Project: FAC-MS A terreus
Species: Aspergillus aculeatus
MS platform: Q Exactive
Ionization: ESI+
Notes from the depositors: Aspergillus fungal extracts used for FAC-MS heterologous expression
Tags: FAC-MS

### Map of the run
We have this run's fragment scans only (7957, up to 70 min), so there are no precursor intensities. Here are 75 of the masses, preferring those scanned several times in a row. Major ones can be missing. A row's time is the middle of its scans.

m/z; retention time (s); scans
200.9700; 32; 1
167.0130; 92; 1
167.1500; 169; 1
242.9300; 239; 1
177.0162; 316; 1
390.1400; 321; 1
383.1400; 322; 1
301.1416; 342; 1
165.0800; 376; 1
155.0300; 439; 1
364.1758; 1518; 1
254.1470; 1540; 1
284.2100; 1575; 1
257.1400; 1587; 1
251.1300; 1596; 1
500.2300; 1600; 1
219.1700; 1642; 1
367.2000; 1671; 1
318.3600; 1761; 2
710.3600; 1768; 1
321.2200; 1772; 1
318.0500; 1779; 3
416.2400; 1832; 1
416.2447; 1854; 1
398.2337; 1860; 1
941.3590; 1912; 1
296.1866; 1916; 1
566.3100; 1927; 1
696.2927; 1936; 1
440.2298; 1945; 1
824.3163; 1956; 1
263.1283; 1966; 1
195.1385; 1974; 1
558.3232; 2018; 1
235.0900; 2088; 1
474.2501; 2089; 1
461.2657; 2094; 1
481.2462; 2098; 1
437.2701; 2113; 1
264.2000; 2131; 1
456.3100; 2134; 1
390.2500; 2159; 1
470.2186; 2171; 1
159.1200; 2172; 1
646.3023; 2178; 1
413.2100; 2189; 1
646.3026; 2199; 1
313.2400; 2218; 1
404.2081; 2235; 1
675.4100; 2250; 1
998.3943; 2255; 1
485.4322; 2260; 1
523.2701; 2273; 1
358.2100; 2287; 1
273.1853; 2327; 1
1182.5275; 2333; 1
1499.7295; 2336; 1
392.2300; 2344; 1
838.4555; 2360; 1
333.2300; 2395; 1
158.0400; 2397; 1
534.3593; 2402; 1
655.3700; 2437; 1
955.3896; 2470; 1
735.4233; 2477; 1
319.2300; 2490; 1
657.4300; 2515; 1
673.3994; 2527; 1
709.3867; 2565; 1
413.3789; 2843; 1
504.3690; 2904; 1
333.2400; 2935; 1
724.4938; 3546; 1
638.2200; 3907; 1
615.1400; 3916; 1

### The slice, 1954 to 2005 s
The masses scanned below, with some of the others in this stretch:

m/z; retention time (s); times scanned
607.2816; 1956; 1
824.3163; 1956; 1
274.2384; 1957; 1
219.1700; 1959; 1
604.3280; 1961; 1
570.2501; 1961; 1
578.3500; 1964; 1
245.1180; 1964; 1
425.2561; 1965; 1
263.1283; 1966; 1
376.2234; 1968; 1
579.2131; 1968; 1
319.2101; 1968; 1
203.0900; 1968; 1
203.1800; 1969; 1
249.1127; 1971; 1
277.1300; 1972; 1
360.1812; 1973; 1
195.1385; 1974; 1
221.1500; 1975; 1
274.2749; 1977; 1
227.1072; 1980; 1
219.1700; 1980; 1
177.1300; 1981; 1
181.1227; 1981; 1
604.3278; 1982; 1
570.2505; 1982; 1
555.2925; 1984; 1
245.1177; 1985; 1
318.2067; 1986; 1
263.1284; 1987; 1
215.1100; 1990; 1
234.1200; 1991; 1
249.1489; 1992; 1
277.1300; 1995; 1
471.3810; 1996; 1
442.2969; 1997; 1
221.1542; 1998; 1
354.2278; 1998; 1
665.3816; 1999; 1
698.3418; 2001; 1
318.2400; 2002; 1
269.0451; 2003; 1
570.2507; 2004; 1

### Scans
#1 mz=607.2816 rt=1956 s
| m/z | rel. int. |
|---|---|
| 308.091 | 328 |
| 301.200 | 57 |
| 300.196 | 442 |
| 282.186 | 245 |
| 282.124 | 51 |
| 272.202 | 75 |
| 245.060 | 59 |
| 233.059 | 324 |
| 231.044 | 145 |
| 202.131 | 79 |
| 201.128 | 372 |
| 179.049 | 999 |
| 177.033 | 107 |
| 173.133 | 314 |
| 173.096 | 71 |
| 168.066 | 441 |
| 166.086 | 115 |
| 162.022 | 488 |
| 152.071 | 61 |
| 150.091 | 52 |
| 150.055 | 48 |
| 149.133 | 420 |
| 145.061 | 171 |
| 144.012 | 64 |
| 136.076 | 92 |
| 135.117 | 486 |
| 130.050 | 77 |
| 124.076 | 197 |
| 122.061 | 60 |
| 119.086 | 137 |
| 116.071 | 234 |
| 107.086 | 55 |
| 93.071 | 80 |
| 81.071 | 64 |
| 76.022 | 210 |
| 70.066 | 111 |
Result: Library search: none. No confident formula. By mass alone: 149.133 C11H17+, 145.061 C5H9N2O3+, 124.076 C7H10NO+, 119.086 C9H11+, 116.071 C5H10NO2+.

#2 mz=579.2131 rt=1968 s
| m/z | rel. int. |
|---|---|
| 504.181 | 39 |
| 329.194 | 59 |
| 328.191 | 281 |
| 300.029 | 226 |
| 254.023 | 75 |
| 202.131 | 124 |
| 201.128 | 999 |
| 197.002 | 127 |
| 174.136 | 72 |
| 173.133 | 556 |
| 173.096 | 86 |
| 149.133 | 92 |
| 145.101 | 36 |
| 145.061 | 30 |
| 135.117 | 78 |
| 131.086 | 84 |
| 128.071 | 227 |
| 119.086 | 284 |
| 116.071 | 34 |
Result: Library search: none. No confident formula. By mass alone: 149.133 C11H17+, 131.086 C10H11+, 119.086 C9H11+.

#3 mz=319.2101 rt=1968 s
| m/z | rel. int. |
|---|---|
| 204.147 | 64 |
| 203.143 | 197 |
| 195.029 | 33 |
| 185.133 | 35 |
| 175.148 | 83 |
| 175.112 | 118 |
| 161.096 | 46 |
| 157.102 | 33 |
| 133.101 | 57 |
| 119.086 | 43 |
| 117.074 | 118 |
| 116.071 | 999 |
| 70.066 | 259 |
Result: The ion is C19H28NO3+. The selected precursor is its M+1 isotope peak.

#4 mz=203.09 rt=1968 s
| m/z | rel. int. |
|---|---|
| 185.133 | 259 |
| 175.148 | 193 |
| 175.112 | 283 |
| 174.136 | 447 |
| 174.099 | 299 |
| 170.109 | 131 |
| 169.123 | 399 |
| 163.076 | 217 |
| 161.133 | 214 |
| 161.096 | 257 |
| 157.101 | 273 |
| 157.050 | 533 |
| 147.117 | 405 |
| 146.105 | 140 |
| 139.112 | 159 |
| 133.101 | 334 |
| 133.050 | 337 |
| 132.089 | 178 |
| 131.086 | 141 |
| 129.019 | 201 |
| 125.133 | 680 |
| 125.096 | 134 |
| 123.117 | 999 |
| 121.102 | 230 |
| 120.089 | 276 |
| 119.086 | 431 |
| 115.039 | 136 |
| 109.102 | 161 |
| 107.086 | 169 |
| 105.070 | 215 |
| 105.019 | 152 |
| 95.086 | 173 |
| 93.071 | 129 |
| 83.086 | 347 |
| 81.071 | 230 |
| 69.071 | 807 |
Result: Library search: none. No confident formula. By mass alone: 157.101 C12H13+, 133.101 C10H13+, 119.086 C9H11+, 105.070 C8H9+, 105.019 C3H5O4+.

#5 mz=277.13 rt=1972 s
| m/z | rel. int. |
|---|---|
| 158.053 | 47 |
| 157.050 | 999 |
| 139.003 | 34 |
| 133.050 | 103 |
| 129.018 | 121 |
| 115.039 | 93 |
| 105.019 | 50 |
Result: Assigned product ions: 157.050 C7H9O4+, 129.018 C5H5O4+. Putatively Triethyl citrate (C12H20O7, [M+H]+): C(=O)(CC(O)(CC(=O)OCC)C(=O)OCC)OCC Regioisomers cannot be ruled out by MS2.

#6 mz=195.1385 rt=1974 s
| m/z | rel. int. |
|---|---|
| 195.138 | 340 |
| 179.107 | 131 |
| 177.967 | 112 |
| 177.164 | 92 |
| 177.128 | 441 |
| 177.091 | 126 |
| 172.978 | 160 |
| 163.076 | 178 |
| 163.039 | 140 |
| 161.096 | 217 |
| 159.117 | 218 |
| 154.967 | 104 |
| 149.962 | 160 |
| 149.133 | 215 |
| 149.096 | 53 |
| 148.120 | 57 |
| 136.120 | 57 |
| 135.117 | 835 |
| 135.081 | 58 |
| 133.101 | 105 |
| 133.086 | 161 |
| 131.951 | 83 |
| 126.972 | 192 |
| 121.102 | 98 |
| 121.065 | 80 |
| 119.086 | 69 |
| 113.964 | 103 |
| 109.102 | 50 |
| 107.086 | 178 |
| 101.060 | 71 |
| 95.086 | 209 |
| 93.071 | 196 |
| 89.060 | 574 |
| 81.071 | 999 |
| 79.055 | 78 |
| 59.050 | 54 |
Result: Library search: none. No confident formula. By mass alone: 149.133 C11H17+, 95.086 C7H11+, 93.071 C7H9+, 89.060 C4H9O2+, 81.071 C6H9+. Possible markers: 89.060 (polyethylene glycol unit).

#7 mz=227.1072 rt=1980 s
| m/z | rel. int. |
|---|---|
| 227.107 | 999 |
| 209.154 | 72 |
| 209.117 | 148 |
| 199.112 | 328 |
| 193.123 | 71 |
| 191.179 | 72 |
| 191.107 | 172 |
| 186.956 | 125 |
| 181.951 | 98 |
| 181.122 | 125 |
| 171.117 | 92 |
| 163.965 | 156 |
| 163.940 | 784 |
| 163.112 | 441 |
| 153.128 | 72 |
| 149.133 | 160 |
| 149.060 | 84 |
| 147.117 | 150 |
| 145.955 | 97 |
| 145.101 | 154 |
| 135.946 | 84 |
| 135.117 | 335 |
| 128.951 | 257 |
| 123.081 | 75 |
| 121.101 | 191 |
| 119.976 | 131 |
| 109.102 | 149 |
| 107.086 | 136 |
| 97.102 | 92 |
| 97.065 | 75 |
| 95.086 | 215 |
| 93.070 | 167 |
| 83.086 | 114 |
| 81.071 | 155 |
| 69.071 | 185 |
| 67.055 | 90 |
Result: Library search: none. No confident formula. By mass alone: 149.133 C11H17+, 121.101 C9H13+, 95.086 C7H11+, 93.070 C7H9+, 69.071 C5H9+.

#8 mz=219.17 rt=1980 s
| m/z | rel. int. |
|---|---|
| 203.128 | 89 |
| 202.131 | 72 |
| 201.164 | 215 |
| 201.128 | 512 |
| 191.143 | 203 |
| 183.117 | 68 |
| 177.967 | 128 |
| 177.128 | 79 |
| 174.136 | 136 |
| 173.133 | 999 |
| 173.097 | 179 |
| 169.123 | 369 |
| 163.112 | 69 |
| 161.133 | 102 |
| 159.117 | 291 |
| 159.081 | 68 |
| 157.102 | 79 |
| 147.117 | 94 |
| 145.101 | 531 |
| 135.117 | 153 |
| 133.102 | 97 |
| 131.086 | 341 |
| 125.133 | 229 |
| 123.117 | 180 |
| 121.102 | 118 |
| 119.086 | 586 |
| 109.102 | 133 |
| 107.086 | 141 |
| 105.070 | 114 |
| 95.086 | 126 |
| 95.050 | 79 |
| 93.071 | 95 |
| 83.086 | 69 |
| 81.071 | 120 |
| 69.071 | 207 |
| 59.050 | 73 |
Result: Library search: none. No confident formula. By mass alone: 83.086 C6H11+, 69.071 C5H9+, 59.050 C3H7O+.

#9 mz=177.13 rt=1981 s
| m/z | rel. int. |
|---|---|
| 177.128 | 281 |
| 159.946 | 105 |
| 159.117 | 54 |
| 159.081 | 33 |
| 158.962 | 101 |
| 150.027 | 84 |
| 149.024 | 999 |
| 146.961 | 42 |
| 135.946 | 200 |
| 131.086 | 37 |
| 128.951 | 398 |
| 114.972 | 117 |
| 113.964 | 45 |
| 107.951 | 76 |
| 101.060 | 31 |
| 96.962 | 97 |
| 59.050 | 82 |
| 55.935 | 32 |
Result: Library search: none. No confident formula. By mass alone: 59.050 C3H7O+.

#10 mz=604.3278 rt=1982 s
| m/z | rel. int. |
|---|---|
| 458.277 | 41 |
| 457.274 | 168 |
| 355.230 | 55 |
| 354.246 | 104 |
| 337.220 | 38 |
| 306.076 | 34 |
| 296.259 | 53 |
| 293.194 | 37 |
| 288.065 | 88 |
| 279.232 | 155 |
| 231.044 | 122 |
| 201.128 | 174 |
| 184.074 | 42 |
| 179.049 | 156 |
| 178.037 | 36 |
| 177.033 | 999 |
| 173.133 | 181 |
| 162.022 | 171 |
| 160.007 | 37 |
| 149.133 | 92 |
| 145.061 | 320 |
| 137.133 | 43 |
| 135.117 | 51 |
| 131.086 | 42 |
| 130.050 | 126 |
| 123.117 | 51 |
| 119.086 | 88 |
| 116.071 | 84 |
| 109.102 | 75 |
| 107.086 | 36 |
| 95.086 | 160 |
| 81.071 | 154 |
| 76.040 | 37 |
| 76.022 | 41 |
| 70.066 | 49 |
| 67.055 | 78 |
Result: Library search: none. No confident formula. By mass alone: 149.133 C11H17+, 145.061 C5H9N2O3+, 130.050 C5H8NO3+, 95.086 C7H11+, 81.071 C6H9+.

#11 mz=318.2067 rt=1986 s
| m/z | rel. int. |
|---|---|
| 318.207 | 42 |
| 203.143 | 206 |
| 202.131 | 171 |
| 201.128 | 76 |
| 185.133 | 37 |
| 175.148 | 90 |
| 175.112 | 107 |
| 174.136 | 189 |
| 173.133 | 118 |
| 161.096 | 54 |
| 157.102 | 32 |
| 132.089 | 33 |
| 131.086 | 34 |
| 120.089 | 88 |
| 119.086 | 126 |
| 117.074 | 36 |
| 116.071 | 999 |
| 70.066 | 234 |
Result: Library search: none. No confident formula. By mass alone: 119.086 C9H11+, 116.071 C5H10NO2+, 70.066 C4H8N+. Possible markers: 70.066 (proline immonium).

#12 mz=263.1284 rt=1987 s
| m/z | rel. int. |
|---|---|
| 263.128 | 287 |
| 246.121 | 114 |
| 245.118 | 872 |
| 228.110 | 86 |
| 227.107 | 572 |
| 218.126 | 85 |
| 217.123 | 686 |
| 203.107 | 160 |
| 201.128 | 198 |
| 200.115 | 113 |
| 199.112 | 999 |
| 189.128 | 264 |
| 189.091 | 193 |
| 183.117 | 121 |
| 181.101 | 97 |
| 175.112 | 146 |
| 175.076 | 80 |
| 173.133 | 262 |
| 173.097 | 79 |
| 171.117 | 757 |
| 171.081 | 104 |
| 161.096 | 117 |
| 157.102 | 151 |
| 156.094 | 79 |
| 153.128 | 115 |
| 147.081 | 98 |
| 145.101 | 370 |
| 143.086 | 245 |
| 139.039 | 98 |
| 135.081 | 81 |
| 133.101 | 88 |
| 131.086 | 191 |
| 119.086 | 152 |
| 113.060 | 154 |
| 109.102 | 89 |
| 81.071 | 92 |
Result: Assigned ions: 245.118 C15H17O3+, 217.123 C14H17O2+, 199.112 C14H15O+, 171.117 C13H15+. Formula C15H18O4, ion [M+H]+. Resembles Psilostachyin B (C=C1C(=O)OC2C1CCC(C)=C1CCC(=O)OC12C) but not peak for peak; possibly an isomer. The isomer CC1C(=O)OC2C3=C(CO)C(=O)C=CC3(C)CCC12 fits about as well.

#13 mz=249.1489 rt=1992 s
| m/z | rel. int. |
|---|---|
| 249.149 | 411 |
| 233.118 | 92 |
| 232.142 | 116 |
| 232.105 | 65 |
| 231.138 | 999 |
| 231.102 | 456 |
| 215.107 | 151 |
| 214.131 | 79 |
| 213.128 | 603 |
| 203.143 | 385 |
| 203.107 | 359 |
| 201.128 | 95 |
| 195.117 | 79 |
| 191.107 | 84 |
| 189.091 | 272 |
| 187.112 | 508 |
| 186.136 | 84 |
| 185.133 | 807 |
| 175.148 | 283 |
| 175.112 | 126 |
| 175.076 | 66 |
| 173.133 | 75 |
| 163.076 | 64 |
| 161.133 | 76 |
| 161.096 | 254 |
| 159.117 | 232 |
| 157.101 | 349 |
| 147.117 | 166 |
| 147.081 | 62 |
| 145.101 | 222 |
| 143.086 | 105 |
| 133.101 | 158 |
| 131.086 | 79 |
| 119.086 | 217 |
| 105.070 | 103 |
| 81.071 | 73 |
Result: Formula C15H20O3, ion [M+H]+. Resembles parthenolide (C=C1C(=O)OC2C1CCC(C)=CCCC1(C)OC21) but not peak for peak; possibly an isomer.

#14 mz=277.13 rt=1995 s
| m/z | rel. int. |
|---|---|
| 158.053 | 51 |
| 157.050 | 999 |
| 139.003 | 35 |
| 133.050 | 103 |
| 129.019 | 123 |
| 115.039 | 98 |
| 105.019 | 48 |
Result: Fragments: 157.050 C7H9O4+, 133.050 C5H9O4+, 129.019 C5H5O4+, 115.039 C5H7O3+, 105.019 C3H5O4+. Triethyl citrate, C12H20O7, [M+H]+, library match (level 2). SMILES C(C)OC(=O)CC(O)(CC(=O)OCC)C(=O)OCC

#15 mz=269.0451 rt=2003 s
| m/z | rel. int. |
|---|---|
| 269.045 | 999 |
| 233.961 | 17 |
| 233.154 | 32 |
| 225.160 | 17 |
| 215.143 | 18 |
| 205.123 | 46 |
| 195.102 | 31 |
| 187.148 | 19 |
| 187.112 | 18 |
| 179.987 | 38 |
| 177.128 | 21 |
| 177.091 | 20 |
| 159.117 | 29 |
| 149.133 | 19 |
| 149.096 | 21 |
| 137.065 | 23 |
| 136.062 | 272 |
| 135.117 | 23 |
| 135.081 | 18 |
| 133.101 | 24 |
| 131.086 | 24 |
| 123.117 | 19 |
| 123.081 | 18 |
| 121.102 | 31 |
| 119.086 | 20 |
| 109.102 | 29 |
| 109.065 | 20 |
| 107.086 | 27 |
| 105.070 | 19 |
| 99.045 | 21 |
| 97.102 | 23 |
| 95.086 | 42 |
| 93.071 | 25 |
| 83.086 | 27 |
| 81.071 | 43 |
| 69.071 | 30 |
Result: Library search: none. No confident formula. By mass alone: 99.045 C5H7O2+.

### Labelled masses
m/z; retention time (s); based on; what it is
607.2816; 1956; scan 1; unknown
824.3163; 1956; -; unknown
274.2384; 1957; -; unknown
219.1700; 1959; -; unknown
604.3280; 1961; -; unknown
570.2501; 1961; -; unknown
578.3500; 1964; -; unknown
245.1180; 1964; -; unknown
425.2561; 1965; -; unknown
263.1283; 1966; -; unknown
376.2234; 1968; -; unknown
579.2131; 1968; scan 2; unknown
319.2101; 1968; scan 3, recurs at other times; perhaps an isotope peak of C19H28NO3+ (perhaps background, or a peak's tail)
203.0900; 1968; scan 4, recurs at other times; unknown (perhaps background, or a peak's tail)
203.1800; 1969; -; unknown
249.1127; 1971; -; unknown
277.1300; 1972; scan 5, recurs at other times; putatively Triethyl citrate, C12H20O7 [M+H]+, usually a lab contaminant (perhaps background, or a peak's tail)
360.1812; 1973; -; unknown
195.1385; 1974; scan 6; unknown
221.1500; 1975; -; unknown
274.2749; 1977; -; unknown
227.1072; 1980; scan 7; unknown
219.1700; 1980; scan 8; unknown
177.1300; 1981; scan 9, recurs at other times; unknown (perhaps background, or a peak's tail)
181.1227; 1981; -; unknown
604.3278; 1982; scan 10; unknown
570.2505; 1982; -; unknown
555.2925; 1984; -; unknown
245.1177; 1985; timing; probably [M+H-H2O]+ of the molecule that gives 263.1284 (tentatively Psilostachyin B or an isomer)
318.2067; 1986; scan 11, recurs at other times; unknown (perhaps background, or a peak's tail)
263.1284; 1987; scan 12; tentatively Psilostachyin B or an isomer, C15H18O4 [M+H]+
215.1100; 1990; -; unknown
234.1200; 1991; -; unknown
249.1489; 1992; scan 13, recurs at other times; tentatively parthenolide or an isomer, C15H20O3 [M+H]+ (perhaps background, or a peak's tail)
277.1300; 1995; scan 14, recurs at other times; putatively Triethyl citrate, C12H20O7 [M+H]+, usually a lab contaminant (perhaps background, or a peak's tail)
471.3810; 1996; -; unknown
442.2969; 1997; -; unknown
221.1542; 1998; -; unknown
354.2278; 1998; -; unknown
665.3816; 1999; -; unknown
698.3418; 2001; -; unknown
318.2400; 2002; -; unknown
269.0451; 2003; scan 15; unknown
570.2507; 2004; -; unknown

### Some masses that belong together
- At 1987 s, 2 masses probably come from one molecule, tentatively Psilostachyin B or an isomer (C15H18O4): 263.1284 [M+H]+ and 245.1177 [M+H-H2O]+.